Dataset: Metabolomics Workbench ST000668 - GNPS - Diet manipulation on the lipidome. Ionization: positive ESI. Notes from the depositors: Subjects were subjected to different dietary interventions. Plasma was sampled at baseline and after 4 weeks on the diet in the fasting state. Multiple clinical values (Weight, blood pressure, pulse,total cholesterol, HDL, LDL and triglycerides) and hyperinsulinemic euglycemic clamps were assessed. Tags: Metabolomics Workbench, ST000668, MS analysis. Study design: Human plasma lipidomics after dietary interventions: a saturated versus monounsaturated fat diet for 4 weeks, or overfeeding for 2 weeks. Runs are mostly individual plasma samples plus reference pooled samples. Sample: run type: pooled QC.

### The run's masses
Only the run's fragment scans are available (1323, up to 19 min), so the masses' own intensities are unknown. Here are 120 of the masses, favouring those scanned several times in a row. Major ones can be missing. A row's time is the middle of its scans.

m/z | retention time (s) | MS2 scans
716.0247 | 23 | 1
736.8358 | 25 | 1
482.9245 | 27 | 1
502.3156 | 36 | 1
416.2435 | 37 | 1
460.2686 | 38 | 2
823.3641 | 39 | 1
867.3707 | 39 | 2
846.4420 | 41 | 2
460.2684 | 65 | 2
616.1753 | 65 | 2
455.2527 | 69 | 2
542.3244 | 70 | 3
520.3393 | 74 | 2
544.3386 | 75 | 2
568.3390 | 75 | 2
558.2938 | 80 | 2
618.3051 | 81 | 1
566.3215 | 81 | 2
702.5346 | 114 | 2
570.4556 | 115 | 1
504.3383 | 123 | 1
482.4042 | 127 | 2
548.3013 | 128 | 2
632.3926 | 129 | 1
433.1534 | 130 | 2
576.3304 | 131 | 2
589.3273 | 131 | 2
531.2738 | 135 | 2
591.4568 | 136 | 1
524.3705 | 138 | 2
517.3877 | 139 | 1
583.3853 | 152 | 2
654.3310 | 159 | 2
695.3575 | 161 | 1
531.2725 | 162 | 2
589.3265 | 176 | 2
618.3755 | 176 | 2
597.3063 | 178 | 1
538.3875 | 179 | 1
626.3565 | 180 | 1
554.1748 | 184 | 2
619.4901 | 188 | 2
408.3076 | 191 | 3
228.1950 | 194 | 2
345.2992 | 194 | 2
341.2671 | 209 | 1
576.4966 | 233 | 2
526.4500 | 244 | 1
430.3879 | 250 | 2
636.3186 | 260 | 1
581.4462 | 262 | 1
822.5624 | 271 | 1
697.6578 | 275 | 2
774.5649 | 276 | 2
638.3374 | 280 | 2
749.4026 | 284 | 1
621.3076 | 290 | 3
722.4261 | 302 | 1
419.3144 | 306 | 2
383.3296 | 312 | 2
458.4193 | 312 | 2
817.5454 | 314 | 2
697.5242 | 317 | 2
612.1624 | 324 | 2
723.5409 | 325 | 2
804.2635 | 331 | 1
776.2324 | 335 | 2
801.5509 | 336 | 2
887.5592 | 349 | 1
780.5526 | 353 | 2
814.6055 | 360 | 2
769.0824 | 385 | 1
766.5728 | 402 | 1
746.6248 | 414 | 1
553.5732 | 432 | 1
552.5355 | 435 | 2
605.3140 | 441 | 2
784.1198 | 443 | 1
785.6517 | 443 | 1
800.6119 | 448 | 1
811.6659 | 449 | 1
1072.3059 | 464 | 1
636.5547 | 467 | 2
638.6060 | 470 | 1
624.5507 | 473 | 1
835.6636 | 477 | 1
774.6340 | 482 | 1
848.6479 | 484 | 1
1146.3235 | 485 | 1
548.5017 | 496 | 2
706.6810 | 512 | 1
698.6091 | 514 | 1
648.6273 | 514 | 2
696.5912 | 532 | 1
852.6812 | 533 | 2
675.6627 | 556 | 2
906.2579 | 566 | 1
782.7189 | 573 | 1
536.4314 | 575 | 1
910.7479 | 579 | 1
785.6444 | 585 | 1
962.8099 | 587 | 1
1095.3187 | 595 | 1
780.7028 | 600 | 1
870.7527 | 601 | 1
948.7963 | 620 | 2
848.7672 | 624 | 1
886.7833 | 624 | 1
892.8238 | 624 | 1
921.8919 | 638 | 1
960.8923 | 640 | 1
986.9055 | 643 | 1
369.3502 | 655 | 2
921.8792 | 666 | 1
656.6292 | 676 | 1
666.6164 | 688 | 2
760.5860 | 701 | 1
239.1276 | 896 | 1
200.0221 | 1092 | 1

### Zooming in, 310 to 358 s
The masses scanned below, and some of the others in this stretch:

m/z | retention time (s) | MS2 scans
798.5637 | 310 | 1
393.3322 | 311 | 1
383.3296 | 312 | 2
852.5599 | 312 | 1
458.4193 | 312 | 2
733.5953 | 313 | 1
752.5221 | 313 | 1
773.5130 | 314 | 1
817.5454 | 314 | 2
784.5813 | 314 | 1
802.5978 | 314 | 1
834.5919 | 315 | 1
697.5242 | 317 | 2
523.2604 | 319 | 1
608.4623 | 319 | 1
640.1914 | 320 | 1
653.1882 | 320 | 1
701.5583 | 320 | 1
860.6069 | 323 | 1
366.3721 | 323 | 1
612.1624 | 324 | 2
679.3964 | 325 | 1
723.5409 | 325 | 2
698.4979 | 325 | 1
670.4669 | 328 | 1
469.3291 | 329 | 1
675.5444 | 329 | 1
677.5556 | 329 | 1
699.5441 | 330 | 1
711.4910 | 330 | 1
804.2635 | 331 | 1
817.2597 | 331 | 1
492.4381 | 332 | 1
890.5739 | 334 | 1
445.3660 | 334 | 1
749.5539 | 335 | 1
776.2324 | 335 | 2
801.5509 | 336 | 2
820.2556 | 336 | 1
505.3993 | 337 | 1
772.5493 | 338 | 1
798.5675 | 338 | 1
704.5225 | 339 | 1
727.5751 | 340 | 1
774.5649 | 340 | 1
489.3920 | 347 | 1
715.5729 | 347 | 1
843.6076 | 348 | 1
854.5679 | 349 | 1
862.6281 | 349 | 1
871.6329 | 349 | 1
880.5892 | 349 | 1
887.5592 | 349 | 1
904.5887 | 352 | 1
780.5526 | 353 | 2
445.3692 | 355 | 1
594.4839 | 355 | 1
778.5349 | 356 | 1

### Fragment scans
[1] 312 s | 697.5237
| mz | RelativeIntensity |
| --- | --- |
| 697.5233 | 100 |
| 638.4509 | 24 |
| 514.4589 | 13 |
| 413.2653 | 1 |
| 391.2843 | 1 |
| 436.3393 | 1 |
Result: Ion formula probably C37H75N2NaO6P+. Estimated probability 0.51. Class: Sphingolipids.
Fragment ions:
638.4509 = C34H66NNaO6P+
697.5233 = C37H75N2NaO6P+ (precursor)

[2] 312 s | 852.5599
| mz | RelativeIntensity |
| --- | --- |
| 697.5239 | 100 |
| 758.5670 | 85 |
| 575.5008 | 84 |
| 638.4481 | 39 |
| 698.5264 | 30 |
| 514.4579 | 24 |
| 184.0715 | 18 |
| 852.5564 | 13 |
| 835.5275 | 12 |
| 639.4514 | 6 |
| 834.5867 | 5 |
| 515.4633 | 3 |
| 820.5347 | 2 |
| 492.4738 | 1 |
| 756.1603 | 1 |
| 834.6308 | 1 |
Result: Ion formula probably C43H83NO13P+. Estimated probability 0.62.
Fragment ions:
575.5008 = C37H67O4+
697.5239 = C40H73O9+
835.5275 = C43H80O13P+
852.5564 = C43H83NO13P+ (precursor)

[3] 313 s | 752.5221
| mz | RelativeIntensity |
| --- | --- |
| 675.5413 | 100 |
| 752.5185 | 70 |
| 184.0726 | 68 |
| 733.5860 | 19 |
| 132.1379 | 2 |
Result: Ion formula probably C42H75NO8P+.

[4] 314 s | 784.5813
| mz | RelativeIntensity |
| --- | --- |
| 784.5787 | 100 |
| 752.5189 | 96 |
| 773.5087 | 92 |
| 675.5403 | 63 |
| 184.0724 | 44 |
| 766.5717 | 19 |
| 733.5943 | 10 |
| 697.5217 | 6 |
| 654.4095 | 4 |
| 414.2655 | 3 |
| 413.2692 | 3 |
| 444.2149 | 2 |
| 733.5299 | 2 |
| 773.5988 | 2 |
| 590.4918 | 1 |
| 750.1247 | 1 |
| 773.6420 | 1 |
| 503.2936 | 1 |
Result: Ion formula probably C44H83NO8P+.

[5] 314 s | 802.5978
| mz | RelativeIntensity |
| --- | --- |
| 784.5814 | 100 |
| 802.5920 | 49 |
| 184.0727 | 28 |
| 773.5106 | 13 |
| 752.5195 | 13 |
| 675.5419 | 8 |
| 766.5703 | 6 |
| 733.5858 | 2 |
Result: A weak lead: PC 36:2;O, C44H84NO9P, [M+H]+. A better scan would help confirm this. Estimated probability 0.67.
Fragment ions:
184.0727 = C5H15NO4P+
766.5703 = C44H81NO7P+
784.5814 = C44H83NO8P+
802.5920 = C44H85NO9P+ (precursor)

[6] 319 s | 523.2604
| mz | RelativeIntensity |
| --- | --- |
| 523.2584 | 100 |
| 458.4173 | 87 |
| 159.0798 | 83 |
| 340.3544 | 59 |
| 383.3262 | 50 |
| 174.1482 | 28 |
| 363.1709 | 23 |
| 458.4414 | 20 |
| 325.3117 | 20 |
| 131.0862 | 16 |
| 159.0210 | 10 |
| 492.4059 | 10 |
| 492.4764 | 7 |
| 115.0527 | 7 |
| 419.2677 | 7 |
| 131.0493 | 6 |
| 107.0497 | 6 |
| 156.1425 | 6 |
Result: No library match. No formula scored well. Low-mass fragments fit 131.0862 C10H11+, 107.0497 C7H7O+.

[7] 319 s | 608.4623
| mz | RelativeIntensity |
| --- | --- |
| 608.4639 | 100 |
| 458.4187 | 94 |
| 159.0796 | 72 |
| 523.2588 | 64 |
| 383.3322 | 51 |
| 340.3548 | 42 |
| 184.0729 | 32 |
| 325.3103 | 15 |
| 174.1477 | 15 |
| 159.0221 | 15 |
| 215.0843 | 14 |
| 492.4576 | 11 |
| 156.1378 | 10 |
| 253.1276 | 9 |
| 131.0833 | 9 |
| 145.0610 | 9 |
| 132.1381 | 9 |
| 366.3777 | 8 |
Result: Likely the lipid PC O-24:0 (C32H66NO7P, [M+H]+). Estimated probability 0.76.
Fragment ions:
132.1381 = C7H18NO+
156.1378 = C9H18NO+
159.0796 = C11H11O+
174.1477 = C9H20NO2+
184.0729 = C5H15NO4P+
325.3103 = C21H41O2+
340.3548 = C22H46NO+
458.4187 = C27H56NO4+
608.4639 = C32H67NO7P+ (precursor)

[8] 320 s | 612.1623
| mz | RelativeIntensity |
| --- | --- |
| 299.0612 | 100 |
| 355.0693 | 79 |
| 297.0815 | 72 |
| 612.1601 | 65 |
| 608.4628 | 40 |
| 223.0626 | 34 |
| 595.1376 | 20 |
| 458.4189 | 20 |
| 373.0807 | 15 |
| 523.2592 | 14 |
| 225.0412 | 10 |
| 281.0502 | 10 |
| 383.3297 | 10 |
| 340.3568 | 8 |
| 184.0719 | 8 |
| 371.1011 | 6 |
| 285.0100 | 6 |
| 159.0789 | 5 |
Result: Reads as siloxane background ion. Estimated probability 0.95.

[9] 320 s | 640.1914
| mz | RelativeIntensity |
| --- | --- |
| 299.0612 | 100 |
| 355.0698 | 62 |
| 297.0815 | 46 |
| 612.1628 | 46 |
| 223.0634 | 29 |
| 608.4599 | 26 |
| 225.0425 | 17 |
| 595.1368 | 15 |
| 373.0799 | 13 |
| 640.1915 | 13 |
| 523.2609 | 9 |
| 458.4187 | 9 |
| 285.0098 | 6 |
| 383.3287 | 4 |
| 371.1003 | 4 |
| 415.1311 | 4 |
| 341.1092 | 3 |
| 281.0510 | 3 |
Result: Reads as siloxane background ion. Estimated probability 0.95.

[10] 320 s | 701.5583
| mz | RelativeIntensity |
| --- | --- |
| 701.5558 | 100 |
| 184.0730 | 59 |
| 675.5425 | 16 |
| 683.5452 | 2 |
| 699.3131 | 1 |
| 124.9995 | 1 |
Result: sphingomyelin; SM 34:2;O2; C39H77N2O6P; [M+H]+.
Fragment ions:
184.0730 = C5H15NO4P+
675.5425 = C37H76N2O6P+
701.5558 = C39H78N2O6P+ (precursor)

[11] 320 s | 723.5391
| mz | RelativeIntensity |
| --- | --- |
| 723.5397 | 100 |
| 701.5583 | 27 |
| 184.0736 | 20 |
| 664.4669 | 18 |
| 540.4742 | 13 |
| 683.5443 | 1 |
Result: Composition C39H77N2NaO6P+; not identified further. Estimated probability 0.97. Class: Sphingolipids.
Fragment ions:
664.4669 = C36H68NNaO6P+
723.5397 = C39H77N2NaO6P+ (precursor)

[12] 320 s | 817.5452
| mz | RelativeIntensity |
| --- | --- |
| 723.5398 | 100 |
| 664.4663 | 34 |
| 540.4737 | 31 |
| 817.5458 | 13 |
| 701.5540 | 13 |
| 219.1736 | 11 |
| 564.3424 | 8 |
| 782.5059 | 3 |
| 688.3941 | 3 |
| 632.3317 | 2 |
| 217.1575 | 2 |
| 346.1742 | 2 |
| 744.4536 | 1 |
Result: Ion formula probably C48H73N4O7+. A better scan would help confirm this.

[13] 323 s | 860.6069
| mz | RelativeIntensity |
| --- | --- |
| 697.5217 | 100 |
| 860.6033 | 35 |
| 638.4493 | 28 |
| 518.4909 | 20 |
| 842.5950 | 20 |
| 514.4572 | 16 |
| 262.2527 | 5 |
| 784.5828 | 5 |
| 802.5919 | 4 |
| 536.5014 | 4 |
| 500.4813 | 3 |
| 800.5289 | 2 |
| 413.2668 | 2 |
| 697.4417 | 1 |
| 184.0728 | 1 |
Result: Ion formula probably C46H86NO13+. Estimated probability 0.52.
Fragment ions:
262.2527 = C18H32N+
518.4909 = C34H64NO2+
638.4493 = C32H64NO11+
697.5217 = C40H73O9+
842.5950 = C46H84NO12+
860.6033 = C46H86NO13+ (precursor)

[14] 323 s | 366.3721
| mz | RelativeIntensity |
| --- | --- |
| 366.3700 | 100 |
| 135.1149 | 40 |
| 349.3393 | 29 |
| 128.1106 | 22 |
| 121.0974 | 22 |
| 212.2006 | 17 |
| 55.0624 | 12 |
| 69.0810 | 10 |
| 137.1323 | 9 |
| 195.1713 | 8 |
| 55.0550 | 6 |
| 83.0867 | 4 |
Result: Ion formula probably C24H48NO+.

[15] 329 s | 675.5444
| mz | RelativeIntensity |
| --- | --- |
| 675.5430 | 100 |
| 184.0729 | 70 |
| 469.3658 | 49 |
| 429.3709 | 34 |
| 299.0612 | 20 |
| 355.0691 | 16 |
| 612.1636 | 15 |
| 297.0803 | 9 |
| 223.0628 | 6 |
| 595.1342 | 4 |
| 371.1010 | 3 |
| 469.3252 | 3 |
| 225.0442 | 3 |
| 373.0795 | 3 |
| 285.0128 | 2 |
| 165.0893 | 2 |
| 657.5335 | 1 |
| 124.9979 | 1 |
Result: Ion C37H76N2O6P+, likely [M+H]+ of C37H75N2O6P; structure open. Estimated probability 0.92. Class: Sphingolipids.
Fragment ions:
184.0729 = C5H15NO4P+
469.3658 = C24H54O6P+
675.5430 = C37H76N2O6P+ (precursor)

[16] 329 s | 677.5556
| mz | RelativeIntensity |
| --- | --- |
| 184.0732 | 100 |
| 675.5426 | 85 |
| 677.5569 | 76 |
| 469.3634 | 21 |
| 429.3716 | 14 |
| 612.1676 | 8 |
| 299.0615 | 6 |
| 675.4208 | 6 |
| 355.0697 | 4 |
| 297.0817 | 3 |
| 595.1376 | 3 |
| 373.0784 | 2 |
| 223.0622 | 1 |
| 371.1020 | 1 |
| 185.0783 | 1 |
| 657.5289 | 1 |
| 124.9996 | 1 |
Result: Level 3: SM 32:0;O2 | C37H77N2O6P | [M+H]+. Sum composition; the individual chains are not resolved.
Fragment ions:
184.0732 = C5H15NO4P+
469.3634 = C24H54O6P+
677.5569 = C37H78N2O6P+ (precursor)

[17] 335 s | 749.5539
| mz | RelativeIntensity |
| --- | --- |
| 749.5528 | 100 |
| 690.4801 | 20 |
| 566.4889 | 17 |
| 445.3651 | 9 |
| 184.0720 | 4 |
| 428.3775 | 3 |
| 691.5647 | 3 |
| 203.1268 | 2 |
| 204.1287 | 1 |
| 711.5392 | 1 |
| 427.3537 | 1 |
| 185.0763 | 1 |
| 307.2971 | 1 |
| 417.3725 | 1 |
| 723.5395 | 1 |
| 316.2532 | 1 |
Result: Ion C41H79N2NaO6P+, likely [M+Na]+ of C41H79N2O6P; structure open. Estimated probability 0.95. Class: Sphingolipids.
Fragment ions:
690.4801 = C38H70NNaO6P+
749.5528 = C41H79N2NaO6P+ (precursor)

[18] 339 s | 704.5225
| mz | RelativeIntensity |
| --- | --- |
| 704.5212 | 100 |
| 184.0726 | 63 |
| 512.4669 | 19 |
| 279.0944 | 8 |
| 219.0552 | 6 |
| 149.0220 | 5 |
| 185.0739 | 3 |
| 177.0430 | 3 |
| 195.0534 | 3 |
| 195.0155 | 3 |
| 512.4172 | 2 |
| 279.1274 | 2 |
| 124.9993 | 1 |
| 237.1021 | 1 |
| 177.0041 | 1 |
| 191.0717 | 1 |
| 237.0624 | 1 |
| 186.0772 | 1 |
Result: Fragments are those of a phosphatidylcholine. Mass fits PC 30:1, C38H74NO8P, as [M+H]+.
Fragment ions:
149.0220 = C8H5O3+
184.0726 = C5H15NO4P+
512.4669 = C31H62NO4+
704.5212 = C38H75NO8P+ (precursor)

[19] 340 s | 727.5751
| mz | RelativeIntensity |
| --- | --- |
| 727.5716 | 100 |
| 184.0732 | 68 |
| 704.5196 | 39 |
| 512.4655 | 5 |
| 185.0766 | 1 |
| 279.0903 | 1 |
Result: Appears at about the same time as scan 17, and the two masses fit one molecule, C41H79N2O6P, as [M+Na]+ there and [M+H]+ here. Lipid: SM 36:3;O2 (C41H79N2O6P, [M+H]+).
Fragment ions:
184.0732 = C5H15NO4P+
727.5716 = C41H80N2O6P+ (precursor)

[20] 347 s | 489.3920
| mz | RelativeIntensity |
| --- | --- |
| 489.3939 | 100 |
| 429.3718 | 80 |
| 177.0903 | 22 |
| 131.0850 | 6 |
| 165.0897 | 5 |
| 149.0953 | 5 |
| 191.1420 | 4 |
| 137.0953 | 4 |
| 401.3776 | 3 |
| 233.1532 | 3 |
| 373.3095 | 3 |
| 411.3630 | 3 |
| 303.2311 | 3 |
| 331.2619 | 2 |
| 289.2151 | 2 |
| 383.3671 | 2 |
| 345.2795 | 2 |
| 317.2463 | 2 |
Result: Composition C31H53O4+; not identified further. Estimated probability 0.98.
Fragment ions:
131.0850 = C10H11+
137.0953 = C9H13O+
149.0953 = C10H13O+
165.0897 = C10H13O2+
177.0903 = C11H13O2+
191.1420 = C13H19O+
233.1532 = C15H21O2+
373.3095 = C25H41O2+
401.3776 = C28H49O+
429.3718 = C29H49O2+
489.3939 = C31H53O4+ (precursor)

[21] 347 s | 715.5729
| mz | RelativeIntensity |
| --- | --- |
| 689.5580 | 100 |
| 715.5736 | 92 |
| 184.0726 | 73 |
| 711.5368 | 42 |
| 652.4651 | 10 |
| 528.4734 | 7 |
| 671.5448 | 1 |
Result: [M+H]+ of SM 35:2;O2, C40H79N2O6P (rule-based lipid annotation).
Fragment ions:
184.0726 = C5H15NO4P+
689.5580 = C38H78N2O6P+
715.5736 = C40H80N2O6P+ (precursor)

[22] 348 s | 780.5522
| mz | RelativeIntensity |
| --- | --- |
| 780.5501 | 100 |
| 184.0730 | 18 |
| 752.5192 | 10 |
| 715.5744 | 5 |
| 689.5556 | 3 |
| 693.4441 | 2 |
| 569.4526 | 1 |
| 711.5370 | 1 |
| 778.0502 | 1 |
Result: Level 3: PC 36:5 | C44H78NO8P | [M+H]+.
Fragment ions:
184.0730 = C5H15NO4P+
693.4441 = C39H66O8P+
752.5192 = C42H75NO8P+
780.5501 = C44H79NO8P+ (precursor)

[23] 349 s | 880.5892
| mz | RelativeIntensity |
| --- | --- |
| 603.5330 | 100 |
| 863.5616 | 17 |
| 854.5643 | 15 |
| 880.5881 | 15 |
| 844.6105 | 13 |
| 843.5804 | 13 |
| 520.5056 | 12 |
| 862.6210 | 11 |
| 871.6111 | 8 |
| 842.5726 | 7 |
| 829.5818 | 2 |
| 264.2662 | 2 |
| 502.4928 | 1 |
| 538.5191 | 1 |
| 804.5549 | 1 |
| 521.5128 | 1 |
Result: phosphatidylinositol; PI 36:2; C45H83O13P; [M+NH4]+.
Fragment ions:
520.5056 = C34H66NO2+
603.5330 = C39H71O4+
842.5726 = C42H85NO13P+
863.5616 = C45H84O13P+
880.5881 = C45H87NO13P+ (precursor)

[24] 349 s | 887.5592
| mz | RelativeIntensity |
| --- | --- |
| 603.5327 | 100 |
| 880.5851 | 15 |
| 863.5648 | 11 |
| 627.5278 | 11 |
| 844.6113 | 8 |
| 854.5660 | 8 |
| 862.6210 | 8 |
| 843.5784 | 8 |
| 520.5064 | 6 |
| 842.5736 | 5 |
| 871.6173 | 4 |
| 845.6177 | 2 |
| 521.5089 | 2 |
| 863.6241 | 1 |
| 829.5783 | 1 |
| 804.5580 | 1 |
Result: Ion formula probably C47H84O13P+. Another ion of the same compound would help confirm this. Estimated probability 0.71.
Fragment ions:
603.5327 = C39H71O4+

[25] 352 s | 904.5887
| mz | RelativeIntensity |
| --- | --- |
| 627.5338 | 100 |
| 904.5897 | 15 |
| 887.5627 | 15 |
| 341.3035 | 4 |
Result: Ion C47H87NO13P+, likely [M+NH4]+ of C47H83O13P; structure open. Estimated probability 0.99. Class: Glycerophospholipids.
Fragment ions:
341.3035 = C21H41O3+
627.5338 = C41H71O4+
887.5627 = C47H84O13P+
904.5897 = C47H87NO13P+ (precursor)

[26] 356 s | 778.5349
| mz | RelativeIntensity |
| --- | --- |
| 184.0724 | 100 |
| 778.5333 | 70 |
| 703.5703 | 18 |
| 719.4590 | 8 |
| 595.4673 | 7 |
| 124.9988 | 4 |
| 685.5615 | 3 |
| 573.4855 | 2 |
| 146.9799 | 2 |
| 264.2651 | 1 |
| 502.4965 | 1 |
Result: Lipid PC 36:6 (C44H76NO8P, [M+H]+); chains and positions are not fixed. Estimated probability 0.95.
Fragment ions:
184.0724 = C5H15NO4P+
719.4590 = C41H68O8P+
778.5333 = C44H77NO8P+ (precursor)

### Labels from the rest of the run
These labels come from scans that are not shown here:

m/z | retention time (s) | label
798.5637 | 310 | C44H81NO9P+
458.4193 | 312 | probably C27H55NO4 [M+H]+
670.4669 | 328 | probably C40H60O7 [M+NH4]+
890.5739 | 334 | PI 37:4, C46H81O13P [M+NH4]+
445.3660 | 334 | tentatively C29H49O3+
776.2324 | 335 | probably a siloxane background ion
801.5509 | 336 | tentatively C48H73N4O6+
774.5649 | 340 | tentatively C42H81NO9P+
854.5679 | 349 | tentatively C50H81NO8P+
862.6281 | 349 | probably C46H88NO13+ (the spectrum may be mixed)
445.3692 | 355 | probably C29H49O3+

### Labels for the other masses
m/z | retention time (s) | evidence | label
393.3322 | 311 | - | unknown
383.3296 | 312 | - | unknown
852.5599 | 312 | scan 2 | tentatively C43H83NO13P+
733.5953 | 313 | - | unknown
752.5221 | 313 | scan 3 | tentatively C42H75NO8P+
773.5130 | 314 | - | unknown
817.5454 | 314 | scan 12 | tentatively C48H73N4O7+
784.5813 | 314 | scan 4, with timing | probably [M+H-H2O]+ of the molecule that gives 802.5978 (tentatively PC 36:2;O)
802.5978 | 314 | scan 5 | tentatively PC 36:2;O, C44H84NO9P [M+H]+
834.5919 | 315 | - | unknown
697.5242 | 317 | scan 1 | tentatively C37H75N2NaO6P+
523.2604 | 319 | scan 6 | unknown
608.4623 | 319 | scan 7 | likely PC O-24:0, C32H66NO7P [M+H]+
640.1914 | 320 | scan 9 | probably a siloxane background ion
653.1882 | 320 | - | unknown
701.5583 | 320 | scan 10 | SM 34:2;O2, C39H77N2O6P [M+H]+
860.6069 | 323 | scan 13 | tentatively C46H86NO13+
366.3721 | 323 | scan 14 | tentatively C24H48NO+
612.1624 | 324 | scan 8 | probably a siloxane background ion
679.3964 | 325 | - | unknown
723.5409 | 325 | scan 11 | C39H77N2NaO6P+
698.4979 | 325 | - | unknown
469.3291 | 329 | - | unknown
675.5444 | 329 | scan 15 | probably C37H75N2O6P [M+H]+
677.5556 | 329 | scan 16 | SM 32:0;O2, C37H77N2O6P [M+H]+
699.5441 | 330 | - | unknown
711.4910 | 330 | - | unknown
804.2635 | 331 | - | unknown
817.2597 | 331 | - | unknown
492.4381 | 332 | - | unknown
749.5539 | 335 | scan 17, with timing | probably [M+Na]+ of the molecule that gives 727.5751 (SM 36:3;O2)
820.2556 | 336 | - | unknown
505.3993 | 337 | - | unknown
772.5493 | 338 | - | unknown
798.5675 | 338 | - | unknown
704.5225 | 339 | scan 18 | PC 30:1, C38H74NO8P [M+H]+
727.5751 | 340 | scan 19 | SM 36:3;O2, C41H79N2O6P [M+H]+
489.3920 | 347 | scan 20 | C31H53O4+
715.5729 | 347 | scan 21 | SM 35:2;O2, C40H79N2O6P [M+H]+
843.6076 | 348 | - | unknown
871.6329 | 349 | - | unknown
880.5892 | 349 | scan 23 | PI 36:2, C45H83O13P [M+NH4]+
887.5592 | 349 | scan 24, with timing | probably [M+H]+ of the molecule that gives 904.5887 (C47H83O13P)
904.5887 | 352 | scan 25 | probably C47H83O13P [M+NH4]+
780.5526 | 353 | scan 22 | PC 36:5, C44H78NO8P [M+H]+
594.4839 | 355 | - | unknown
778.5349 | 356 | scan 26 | PC 36:6, C44H76NO8P [M+H]+

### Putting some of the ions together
- At 314 s, 2 masses probably come from one molecule, tentatively PC 36:2;O (C44H84NO9P): 802.5978 [M+H]+ and 784.5813 [M+H-H2O]+.
- At 340 s, 2 masses probably come from one molecule, SM 36:3;O2 (C41H79N2O6P): 727.5751 [M+H]+ and 749.5539 [M+Na]+.
- At 352 s, 2 masses probably come from one molecule, C47H83O13P: 904.5887 [M+NH4]+ and 887.5592 [M+H]+.